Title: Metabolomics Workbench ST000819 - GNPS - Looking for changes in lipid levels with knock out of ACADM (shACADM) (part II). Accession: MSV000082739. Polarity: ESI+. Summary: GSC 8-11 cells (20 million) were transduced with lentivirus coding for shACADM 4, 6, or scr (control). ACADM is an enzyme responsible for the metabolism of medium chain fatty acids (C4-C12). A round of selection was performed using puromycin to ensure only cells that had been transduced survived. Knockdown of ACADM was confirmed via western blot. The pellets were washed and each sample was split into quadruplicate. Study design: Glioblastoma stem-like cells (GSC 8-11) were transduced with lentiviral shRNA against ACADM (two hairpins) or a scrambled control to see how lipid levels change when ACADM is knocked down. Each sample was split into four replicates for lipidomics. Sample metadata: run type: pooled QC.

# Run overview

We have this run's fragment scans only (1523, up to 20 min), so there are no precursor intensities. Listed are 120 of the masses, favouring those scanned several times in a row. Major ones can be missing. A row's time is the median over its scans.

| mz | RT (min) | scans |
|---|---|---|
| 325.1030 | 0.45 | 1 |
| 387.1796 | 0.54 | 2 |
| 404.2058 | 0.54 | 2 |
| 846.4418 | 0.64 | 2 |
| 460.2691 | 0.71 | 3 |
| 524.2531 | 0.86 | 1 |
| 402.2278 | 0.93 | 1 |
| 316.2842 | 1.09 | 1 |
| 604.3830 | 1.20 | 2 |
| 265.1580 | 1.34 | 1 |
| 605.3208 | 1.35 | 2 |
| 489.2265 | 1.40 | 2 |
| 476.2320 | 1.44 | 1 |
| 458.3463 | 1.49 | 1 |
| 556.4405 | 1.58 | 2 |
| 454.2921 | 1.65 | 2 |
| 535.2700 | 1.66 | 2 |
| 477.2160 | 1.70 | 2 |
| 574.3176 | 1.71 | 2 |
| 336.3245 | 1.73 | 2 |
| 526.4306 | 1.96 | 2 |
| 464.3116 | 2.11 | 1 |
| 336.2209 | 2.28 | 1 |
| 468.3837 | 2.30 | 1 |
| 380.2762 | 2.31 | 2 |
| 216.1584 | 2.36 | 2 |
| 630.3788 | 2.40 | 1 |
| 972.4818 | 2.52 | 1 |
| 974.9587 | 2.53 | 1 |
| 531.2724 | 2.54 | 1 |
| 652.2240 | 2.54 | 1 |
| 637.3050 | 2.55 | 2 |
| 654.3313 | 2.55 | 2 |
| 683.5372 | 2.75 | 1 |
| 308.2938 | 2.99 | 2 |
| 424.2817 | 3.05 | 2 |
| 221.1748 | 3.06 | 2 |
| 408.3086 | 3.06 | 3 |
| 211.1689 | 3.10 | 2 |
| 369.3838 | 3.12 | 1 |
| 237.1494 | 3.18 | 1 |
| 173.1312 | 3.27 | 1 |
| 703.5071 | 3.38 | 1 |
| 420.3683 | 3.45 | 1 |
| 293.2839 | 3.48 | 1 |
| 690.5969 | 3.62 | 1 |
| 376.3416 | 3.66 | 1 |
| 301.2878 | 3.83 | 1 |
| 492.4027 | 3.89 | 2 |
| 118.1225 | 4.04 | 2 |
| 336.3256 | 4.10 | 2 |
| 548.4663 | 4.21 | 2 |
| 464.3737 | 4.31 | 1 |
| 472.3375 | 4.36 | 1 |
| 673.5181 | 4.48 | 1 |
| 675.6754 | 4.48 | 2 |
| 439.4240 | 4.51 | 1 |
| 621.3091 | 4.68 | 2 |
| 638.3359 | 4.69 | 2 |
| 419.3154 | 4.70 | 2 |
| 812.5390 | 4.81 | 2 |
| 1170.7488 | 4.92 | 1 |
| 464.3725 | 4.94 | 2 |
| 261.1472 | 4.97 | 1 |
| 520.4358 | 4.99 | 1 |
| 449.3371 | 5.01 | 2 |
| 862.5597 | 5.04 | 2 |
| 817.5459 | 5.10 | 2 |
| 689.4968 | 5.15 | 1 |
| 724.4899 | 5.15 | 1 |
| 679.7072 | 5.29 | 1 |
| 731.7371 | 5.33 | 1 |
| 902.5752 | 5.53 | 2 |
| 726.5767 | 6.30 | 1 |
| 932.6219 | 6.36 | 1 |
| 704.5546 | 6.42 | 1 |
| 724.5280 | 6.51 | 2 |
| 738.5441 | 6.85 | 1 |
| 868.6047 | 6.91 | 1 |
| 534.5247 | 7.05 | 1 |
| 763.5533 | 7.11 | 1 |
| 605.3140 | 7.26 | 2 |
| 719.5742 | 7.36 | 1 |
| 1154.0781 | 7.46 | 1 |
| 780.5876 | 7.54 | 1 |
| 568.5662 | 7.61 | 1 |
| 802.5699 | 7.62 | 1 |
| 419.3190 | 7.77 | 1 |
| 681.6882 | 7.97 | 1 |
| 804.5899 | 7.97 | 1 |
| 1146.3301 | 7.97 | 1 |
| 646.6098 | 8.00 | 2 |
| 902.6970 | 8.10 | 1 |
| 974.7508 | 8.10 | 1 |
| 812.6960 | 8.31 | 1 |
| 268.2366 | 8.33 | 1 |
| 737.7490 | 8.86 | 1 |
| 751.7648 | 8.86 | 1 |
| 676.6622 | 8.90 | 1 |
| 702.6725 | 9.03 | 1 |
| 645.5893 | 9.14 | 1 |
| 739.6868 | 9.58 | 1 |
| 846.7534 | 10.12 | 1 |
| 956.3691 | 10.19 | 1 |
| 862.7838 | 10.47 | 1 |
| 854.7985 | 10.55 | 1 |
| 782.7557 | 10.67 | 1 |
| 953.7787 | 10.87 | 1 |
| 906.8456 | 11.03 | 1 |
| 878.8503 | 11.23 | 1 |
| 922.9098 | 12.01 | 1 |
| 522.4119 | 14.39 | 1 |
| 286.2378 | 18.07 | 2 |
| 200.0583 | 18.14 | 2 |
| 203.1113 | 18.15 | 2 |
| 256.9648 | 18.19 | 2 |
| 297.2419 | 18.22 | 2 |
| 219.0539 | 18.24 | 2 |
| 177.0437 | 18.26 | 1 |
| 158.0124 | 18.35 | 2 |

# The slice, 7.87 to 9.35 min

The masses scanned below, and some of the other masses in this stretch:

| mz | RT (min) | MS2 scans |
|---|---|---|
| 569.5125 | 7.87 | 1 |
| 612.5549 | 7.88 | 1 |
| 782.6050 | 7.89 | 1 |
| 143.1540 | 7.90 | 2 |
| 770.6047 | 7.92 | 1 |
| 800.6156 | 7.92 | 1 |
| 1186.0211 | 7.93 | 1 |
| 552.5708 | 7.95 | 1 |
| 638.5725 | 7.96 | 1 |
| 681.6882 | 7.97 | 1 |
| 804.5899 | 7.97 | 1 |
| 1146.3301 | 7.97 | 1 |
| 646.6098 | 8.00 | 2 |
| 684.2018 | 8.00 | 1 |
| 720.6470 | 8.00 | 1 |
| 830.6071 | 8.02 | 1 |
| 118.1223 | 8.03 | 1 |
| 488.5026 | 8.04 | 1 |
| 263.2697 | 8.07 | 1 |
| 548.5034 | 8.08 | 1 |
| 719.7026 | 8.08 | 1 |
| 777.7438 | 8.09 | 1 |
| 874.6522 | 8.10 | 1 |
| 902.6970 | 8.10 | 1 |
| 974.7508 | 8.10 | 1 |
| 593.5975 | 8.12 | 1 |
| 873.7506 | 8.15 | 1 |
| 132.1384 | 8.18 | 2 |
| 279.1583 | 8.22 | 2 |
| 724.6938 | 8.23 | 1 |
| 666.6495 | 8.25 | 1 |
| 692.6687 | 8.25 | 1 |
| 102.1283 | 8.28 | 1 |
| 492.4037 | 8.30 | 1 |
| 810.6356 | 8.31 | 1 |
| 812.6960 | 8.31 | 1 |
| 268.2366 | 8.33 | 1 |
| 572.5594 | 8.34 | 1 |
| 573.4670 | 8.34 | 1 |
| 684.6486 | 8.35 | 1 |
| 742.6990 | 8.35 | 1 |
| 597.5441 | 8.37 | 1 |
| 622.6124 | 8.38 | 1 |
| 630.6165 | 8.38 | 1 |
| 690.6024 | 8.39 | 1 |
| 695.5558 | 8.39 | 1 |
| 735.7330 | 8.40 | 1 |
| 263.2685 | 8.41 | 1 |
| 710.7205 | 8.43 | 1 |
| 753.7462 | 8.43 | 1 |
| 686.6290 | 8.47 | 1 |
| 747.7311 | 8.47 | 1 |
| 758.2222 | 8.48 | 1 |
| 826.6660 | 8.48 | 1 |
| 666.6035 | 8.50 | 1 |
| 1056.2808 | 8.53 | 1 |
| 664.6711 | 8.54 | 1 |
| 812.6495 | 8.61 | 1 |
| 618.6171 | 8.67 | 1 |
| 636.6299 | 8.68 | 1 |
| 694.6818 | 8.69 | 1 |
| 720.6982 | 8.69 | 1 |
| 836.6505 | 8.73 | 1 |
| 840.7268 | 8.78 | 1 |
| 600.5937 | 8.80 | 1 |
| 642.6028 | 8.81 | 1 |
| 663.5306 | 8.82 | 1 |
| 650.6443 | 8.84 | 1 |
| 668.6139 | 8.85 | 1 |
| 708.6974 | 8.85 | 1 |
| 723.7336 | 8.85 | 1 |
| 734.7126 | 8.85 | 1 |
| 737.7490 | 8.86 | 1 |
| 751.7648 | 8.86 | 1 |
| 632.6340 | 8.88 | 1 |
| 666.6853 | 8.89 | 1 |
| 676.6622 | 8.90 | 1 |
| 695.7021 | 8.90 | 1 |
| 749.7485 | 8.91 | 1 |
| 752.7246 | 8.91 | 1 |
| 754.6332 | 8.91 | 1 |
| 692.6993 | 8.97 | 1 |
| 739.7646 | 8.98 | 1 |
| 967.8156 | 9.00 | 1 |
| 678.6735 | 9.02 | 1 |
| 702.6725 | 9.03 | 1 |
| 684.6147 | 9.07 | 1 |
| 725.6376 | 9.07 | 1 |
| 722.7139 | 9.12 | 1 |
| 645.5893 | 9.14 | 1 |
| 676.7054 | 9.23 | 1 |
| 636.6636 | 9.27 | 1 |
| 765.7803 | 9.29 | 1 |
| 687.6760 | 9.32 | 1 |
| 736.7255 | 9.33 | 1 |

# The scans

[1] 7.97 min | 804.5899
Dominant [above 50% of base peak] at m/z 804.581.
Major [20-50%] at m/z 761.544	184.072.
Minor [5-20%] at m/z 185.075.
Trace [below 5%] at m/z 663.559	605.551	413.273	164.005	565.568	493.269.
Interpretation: Tentative composition C45H84NNaO7P+. This ion alone may not settle the call. (p = 0.82).
Assigned peaks:
  m/z 493.269 C25H43NaO6P+
  m/z 761.544 C43H79NaO7P+
  m/z 804.581 precursor

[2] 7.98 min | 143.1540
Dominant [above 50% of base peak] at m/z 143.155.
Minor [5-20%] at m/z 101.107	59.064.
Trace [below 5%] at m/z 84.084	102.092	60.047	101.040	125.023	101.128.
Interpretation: Tentative composition C8H19N2+. This ion alone may not settle the call.

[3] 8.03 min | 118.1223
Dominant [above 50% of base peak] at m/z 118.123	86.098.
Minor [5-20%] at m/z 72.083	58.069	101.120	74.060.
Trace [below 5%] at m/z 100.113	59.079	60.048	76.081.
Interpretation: Tentative composition C6H16NO+. This spectrum alone may not be enough to confirm it. Much of the strong signal is not assigned to this ion.

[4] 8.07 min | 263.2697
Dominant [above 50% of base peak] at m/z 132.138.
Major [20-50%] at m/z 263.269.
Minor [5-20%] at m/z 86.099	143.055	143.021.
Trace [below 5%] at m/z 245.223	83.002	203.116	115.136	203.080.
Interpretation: Tentative composition C14H35N2O2+. This ion alone may not settle the call. (p = 0.71).
Assigned peaks:
  m/z 132.138 C7H18NO+
  m/z 263.269 precursor

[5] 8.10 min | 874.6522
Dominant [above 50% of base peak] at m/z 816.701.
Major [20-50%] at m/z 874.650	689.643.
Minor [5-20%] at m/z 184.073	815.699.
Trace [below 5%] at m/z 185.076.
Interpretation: Composition C48H93NO10P+; not identified further. Much of the strong signal is not assigned to this ion.

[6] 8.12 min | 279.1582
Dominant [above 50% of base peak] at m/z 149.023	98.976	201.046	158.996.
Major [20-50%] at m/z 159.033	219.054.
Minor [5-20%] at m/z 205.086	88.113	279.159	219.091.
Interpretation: Reads as calcium adduct ion (CaC10H27N2O4+). (p = 0.73)

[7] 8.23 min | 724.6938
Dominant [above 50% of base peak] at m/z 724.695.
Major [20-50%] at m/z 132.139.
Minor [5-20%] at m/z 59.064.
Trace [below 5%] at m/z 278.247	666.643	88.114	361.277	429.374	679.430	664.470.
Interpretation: Formula candidates: C49H90NO2+ 0.57. Assuming C49H90NO2+: peaks explained: 429.374 C29H49O2+, 278.247 C18H32NO+.

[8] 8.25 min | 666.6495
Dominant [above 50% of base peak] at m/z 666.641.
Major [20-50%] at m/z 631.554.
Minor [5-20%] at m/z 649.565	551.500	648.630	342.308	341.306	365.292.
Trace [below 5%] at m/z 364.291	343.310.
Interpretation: Reads as inorganic or metal-containing ion. A better scan would help confirm this. (p = 0.76)

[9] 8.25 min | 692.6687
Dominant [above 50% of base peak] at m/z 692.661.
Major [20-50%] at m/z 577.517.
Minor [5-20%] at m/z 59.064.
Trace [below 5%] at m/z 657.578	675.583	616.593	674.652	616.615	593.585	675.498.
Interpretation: Reads as inorganic or metal-containing ion. (p = 0.80)

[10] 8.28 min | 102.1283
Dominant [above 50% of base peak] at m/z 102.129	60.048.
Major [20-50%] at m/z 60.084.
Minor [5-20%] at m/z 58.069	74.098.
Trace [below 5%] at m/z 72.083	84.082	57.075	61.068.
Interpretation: Tentative composition C6H16N+. Much of the strong signal is not assigned to this ion.

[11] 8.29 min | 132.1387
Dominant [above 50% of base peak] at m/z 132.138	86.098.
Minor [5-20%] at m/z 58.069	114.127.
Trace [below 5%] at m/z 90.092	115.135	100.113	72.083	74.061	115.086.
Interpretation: Composition C7H18NO+; not identified further.

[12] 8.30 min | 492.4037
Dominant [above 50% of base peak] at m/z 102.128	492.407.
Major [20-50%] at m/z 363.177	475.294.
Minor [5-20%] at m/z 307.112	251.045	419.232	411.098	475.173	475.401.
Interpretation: Tentative composition C30H54NO4+. This spectrum alone may not be enough to confirm it. (p = 0.61)

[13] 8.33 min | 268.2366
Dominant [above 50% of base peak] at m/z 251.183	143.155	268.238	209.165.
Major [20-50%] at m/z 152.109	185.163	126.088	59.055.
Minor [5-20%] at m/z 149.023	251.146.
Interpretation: By mass alone: 143.155 C8H19N2+.

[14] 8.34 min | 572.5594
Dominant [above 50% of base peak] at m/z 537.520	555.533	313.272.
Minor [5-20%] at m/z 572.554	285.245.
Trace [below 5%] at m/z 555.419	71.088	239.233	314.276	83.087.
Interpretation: Composition C35H74NO4+; not identified further. (p = 1.00). Class: Glycerolipids.
Assigned peaks:
  m/z 313.272 C19H37O3+
  m/z 555.533 C35H71O4+

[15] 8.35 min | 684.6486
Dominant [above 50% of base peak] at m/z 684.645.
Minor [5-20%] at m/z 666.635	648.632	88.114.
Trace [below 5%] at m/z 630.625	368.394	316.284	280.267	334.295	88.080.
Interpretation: Tentative composition C42H86NO5+. A better scan would help confirm this.

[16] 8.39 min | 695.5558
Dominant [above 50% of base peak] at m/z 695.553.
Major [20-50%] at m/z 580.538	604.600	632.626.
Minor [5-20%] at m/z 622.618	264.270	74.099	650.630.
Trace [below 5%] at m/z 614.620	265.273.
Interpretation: Composition C43H76NaO5+; not identified further. This ion alone may not settle the call.

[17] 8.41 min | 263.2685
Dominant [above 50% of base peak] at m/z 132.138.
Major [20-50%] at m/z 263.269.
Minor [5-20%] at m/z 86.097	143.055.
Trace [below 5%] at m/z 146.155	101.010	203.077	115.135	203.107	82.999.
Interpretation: Tentative composition C14H35N2O2+. This ion alone may not settle the call. (p = 0.60).
Assigned peaks:
  m/z 86.097 C5H12N+
  m/z 132.138 C7H18NO+
  m/z 146.155 C8H20NO+
  m/z 263.269 precursor

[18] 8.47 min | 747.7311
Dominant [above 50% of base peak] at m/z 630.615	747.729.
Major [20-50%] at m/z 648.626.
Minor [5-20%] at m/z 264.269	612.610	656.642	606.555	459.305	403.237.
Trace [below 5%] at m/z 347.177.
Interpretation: Tentatively the lipid Cer 48:3;O2 (C48H91NO3, [M+NH4]+). (p = 0.62).
Assigned peaks:
  m/z 264.269 C18H34N+
  m/z 630.615 C42H80NO2+
  m/z 648.626 C42H82NO3+
  m/z 747.729 precursor

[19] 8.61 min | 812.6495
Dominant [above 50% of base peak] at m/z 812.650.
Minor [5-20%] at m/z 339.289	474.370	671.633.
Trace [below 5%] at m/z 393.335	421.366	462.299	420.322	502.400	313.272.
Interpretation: Tentatively the lipid PE O-42:3 (C47H90NO7P, [M+H]+). (p = 0.56).
Assigned peaks:
  m/z 313.272 C19H37O3+
  m/z 339.289 C21H39O3+
  m/z 393.335 C25H45O3+
  m/z 420.322 C22H47NO4P+
  m/z 421.366 C27H49O3+
  m/z 462.299 C23H45NO6P+
  m/z 474.370 C26H53NO4P+
  m/z 502.400 C28H57NO4P+
  m/z 671.633 C45H83O3+
  m/z 812.650 precursor

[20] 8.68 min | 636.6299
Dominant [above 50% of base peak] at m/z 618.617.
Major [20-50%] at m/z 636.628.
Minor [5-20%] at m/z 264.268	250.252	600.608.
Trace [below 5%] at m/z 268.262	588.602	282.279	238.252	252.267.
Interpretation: Tentatively the lipid Cer 41:1;O2 (C41H81NO3, [M+H]+). (p = 0.55).
Assigned peaks:
  m/z 250.252 C17H32N+
  m/z 264.268 C18H34N+
  m/z 600.608 C41H78NO+
  m/z 618.617 C41H80NO2+
  m/z 636.628 precursor

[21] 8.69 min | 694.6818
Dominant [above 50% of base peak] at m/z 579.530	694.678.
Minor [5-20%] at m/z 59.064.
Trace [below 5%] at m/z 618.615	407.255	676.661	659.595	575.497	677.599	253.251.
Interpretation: Reads as inorganic or metal-containing ion. (p = 0.80)

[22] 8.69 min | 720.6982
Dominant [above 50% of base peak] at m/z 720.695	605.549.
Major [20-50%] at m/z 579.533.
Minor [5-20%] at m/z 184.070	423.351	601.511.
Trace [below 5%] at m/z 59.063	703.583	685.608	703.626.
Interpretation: Formula candidates: C50H90NO+ 0.10.

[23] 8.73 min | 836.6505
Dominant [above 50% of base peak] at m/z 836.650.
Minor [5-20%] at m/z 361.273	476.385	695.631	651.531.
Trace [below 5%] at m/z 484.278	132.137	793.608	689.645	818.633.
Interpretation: Tentatively the lipid PE O-44:5 (C49H90NO7P, [M+H]+). (p = 0.55).
Assigned peaks:
  m/z 132.137 C7H18NO+
  m/z 361.273 C23H37O3+
  m/z 476.385 C26H55NO4P+
  m/z 651.531 C36H76O7P+
  m/z 689.645 C45H85O4+
  m/z 695.631 C47H83O3+
  m/z 793.608 C47H86O7P+
  m/z 836.650 precursor

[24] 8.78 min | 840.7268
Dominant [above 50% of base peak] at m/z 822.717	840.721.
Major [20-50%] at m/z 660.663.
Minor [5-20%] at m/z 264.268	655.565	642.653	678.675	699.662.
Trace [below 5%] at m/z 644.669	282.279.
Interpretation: Mass differences fit H2O to 822.717, C6H12O6 to 660.663.

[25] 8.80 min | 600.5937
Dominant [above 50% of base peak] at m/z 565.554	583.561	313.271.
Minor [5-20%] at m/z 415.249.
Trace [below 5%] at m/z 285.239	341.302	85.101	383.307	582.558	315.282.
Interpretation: Composition C37H78NO4+; not identified further. This ion alone may not settle the call.

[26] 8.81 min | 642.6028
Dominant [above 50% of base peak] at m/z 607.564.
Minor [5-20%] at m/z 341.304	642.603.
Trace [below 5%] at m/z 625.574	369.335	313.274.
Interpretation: Tentative composition C39H80NO5+.
Assigned peaks:
  m/z 341.304 C21H41O3+
  m/z 607.564 C39H75O4+
  m/z 642.603 precursor

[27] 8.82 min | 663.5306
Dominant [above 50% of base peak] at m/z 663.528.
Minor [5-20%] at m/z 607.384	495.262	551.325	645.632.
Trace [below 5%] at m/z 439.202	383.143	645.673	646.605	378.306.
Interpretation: Composition C39H76KO5+; not identified further. This ion alone may not settle the call.

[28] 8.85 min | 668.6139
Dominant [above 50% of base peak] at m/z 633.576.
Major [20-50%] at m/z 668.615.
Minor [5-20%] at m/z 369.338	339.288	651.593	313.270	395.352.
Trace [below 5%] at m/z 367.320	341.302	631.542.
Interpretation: Tentative composition C41H82NO5+. A better scan would help confirm this.

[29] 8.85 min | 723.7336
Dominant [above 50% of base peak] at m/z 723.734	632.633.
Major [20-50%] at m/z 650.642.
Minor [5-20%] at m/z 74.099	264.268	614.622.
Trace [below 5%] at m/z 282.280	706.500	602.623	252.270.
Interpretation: Formula candidates: C46H95N2O3+ 0.17.

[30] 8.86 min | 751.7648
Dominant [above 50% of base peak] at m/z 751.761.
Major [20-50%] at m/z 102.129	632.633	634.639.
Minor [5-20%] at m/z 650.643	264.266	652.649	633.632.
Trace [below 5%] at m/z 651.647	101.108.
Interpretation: Formula candidates: C48H99N2O3+ 0.21. By mass alone: 102.129 C6H16N+, 101.108 C5H13N2+.

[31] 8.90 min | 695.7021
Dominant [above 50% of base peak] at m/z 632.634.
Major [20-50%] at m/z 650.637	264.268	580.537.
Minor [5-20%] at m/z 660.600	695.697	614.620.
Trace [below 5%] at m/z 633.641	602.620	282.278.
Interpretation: Tentative composition C44H91N2O3+. (p = 0.69).
Assigned peaks:
  m/z 264.268 C18H34N+
  m/z 614.620 C42H80NO+
  m/z 632.634 C42H82NO2+
  m/z 695.697 precursor

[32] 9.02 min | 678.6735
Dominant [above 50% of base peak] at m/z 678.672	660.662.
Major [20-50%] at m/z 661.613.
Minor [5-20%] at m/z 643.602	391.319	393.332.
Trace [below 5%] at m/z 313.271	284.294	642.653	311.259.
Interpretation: C44H88NO3+; most likely C44H87NO3 as [M+H]+. No structure assigned.

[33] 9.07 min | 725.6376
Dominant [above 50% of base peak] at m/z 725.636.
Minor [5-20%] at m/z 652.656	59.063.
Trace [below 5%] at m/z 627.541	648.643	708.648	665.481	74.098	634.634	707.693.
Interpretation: Tentative composition C43H85N2O6+. This ion alone may not settle the call.

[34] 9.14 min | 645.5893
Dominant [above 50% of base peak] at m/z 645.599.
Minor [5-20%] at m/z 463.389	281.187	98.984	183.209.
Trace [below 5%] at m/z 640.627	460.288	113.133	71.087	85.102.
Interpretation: C39H82O4P+; most likely C39H81O4P as [M+H]+. No structure assigned. (p = 0.83). Class: Organic phosphoric acids and derivatives. A better scan would help confirm this.
Assigned peaks:
  m/z 85.102 C6H13+
  m/z 98.984 H4O4P+
  m/z 113.133 C8H17+
  m/z 281.187 C13H30O4P+
  m/z 463.389 C26H56O4P+
  m/z 645.599 precursor
Structure candidates for C39H81O4P [M+H]+, most likely first:
  tritridecyl phosphate, CCCCCCCCCCCCCOP(=O)(OCCCCCCCCCCCCC)OCCCCCCCCCCCCC (10%)
  tris(11-methyldodecyl) phosphate, CC(C)CCCCCCCCCCOP(=O)(OCCCCCCCCCCC(C)C)OCCCCCCCCCCC(C)C (9%)
  tris(10,10-dimethylundecyl) phosphate, CC(C)(C)CCCCCCCCCOP(=O)(OCCCCCCCCCC(C)(C)C)OCCCCCCCCCC(C)(C)C (9%)
  tris(2,3,3-trimethyldecan-2-yl) phosphate, CCCCCCCC(C)(C)C(C)(C)OP(=O)(OC(C)(C)C(C)(C)CCCCCCC)OC(C)(C)C(C)(C)CCCCCCC (3%)
  other (69%)

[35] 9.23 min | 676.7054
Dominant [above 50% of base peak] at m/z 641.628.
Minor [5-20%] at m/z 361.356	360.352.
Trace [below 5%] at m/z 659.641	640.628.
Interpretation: Reads as inorganic or metal-containing ion. (p = 0.80)

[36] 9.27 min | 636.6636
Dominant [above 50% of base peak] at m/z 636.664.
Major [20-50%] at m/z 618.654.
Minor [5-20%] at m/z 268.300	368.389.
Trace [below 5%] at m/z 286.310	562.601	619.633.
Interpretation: [M+H]+ of C42H85NO2; a weak lead is N-[(2S,3R)-3-hydroxyoctadecan-2-yl]tetracosanamide, CCCCCCCCCCCCCCCCCCCCCCCC(=O)NC(C)C(O)CCCCCCCCCCCCCCC or something close to it. (p = 0.53).
Assigned peaks:
  m/z 268.300 C18H38N+
  m/z 286.310 C18H40NO+
  m/z 368.389 C24H50NO+
  m/z 618.654 C42H84NO+
  m/z 636.664 precursor

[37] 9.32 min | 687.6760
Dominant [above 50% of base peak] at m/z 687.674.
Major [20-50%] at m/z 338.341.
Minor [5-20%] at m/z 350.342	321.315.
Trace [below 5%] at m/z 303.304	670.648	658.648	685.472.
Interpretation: Tentative composition C45H87N2O2+. (p = 0.42).
Assigned peaks:
  m/z 303.304 C22H39+
  m/z 321.315 C22H41O+
  m/z 338.341 C22H44NO+
  m/z 350.342 C23H44NO+
  m/z 687.674 precursor

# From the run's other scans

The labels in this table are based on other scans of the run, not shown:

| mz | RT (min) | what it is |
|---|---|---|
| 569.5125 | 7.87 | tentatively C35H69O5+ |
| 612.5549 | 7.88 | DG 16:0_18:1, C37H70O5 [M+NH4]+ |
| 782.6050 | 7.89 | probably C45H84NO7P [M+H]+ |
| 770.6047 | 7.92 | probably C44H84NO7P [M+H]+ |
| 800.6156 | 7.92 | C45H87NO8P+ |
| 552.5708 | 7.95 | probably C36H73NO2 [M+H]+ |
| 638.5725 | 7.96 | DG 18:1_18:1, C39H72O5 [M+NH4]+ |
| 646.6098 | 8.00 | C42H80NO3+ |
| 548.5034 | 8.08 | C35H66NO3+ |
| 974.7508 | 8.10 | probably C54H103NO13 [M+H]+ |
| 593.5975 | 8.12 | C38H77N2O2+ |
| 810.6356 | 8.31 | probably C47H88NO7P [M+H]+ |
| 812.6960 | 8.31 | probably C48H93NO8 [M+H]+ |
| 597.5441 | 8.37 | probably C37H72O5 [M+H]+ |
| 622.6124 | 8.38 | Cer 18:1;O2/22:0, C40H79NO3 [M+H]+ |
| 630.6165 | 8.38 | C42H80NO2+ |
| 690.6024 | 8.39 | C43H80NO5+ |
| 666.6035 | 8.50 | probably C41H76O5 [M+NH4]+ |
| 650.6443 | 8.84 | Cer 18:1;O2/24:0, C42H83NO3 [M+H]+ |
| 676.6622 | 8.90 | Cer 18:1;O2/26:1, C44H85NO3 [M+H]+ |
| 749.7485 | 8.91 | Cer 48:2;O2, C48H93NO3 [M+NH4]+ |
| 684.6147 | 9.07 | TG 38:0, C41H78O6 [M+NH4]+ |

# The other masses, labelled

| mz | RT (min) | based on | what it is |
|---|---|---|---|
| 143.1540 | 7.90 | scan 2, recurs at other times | tentatively C8H19N2+ (perhaps background, or a peak's tail) |
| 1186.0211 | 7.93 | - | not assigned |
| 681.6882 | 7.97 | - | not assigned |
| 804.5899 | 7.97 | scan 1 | tentatively C45H84NNaO7P+ |
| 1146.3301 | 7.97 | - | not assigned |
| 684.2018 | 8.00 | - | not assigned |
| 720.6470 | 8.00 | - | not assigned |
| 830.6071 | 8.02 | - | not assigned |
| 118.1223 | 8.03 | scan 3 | tentatively C6H16NO+ (the spectrum may be mixed) |
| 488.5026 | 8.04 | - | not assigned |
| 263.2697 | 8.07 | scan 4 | tentatively C14H35N2O2+ |
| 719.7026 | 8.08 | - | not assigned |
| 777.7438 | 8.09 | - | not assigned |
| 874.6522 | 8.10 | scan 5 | probably C48H93NO10P+ (the spectrum may be mixed) |
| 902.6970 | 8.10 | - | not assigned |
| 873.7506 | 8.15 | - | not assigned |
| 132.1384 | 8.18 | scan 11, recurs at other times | probably C7H18NO+ (perhaps background, or a peak's tail) |
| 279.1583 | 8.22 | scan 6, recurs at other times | probably a calcium adduct ion (perhaps background, or a peak's tail) |
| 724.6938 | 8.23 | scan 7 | not assigned |
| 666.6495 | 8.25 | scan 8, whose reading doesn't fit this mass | not assigned |
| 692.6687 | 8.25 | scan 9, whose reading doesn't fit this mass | not assigned |
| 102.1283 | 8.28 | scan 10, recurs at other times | tentatively C6H16N+ (the spectrum may be mixed) (perhaps background, or a peak's tail) |
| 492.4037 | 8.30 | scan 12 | tentatively C30H54NO4+ |
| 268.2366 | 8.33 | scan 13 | not assigned |
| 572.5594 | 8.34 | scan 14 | C35H74NO4+ |
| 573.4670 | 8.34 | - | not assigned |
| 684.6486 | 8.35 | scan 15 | tentatively C42H86NO5+ |
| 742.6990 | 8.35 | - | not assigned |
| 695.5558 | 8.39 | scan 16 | probably C43H76NaO5+ |
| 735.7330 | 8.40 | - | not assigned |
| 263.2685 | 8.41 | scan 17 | tentatively C14H35N2O2+ |
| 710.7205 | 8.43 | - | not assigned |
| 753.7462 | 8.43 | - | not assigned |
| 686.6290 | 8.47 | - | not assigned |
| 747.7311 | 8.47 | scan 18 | tentatively Cer 48:3;O2, C48H91NO3 [M+NH4]+ |
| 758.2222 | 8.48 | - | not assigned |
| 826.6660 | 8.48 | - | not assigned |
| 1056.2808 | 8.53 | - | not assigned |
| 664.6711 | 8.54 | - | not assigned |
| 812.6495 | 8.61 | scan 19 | tentatively PE O-42:3, C47H90NO7P [M+H]+ |
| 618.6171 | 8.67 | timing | probably [M+H-H2O]+ of the molecule that gives 636.6299 (tentatively Cer 41:1;O2) |
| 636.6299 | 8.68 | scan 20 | tentatively Cer 41:1;O2, C41H81NO3 [M+H]+ |
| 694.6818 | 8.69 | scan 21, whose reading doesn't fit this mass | not assigned |
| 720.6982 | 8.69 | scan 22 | not assigned |
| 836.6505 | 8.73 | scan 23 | tentatively PE O-44:5, C49H90NO7P [M+H]+ |
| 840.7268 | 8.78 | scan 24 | not assigned |
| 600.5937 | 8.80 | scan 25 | probably C37H78NO4+ |
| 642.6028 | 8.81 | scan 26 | tentatively C39H80NO5+ |
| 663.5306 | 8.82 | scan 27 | probably C39H76KO5+ |
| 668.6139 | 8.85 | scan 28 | tentatively C41H82NO5+ |
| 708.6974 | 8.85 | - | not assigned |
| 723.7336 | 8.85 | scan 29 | not assigned |
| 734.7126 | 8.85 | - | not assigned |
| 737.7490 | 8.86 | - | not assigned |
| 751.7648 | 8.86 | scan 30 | not assigned |
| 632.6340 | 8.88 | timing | probably [M+H-H2O]+ of the molecule that gives 650.6443 (Cer 18:1;O2/24:0) |
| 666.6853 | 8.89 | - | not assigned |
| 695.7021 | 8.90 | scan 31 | tentatively C44H91N2O3+ |
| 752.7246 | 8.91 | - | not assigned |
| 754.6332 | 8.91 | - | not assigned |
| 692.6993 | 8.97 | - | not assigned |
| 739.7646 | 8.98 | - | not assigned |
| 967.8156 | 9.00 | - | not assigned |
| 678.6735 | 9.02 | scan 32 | probably C44H87NO3 [M+H]+ |
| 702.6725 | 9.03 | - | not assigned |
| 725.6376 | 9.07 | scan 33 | tentatively C43H85N2O6+ |
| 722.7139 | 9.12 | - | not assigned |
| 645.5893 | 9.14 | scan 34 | probably C39H81O4P [M+H]+ |
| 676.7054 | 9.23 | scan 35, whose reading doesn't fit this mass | not assigned |
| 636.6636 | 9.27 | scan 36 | tentatively N-[(2S,3R)-3-hydroxyoctadecan-2-yl]tetracosanamide or an isomer, C42H85NO2 [M+H]+ |
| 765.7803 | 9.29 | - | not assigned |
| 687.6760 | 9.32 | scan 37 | tentatively C45H87N2O2+ |
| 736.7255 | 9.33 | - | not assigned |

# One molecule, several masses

- At 8.68 min, 2 masses probably come from one molecule, tentatively Cer 41:1;O2 (C41H81NO3): 636.6299 [M+H]+ and 618.6171 [M+H-H2O]+.
- At 8.84 min, 2 masses probably come from one molecule, Cer 18:1;O2/24:0 (C42H83NO3): 650.6443 [M+H]+ and 632.6340 [M+H-H2O]+.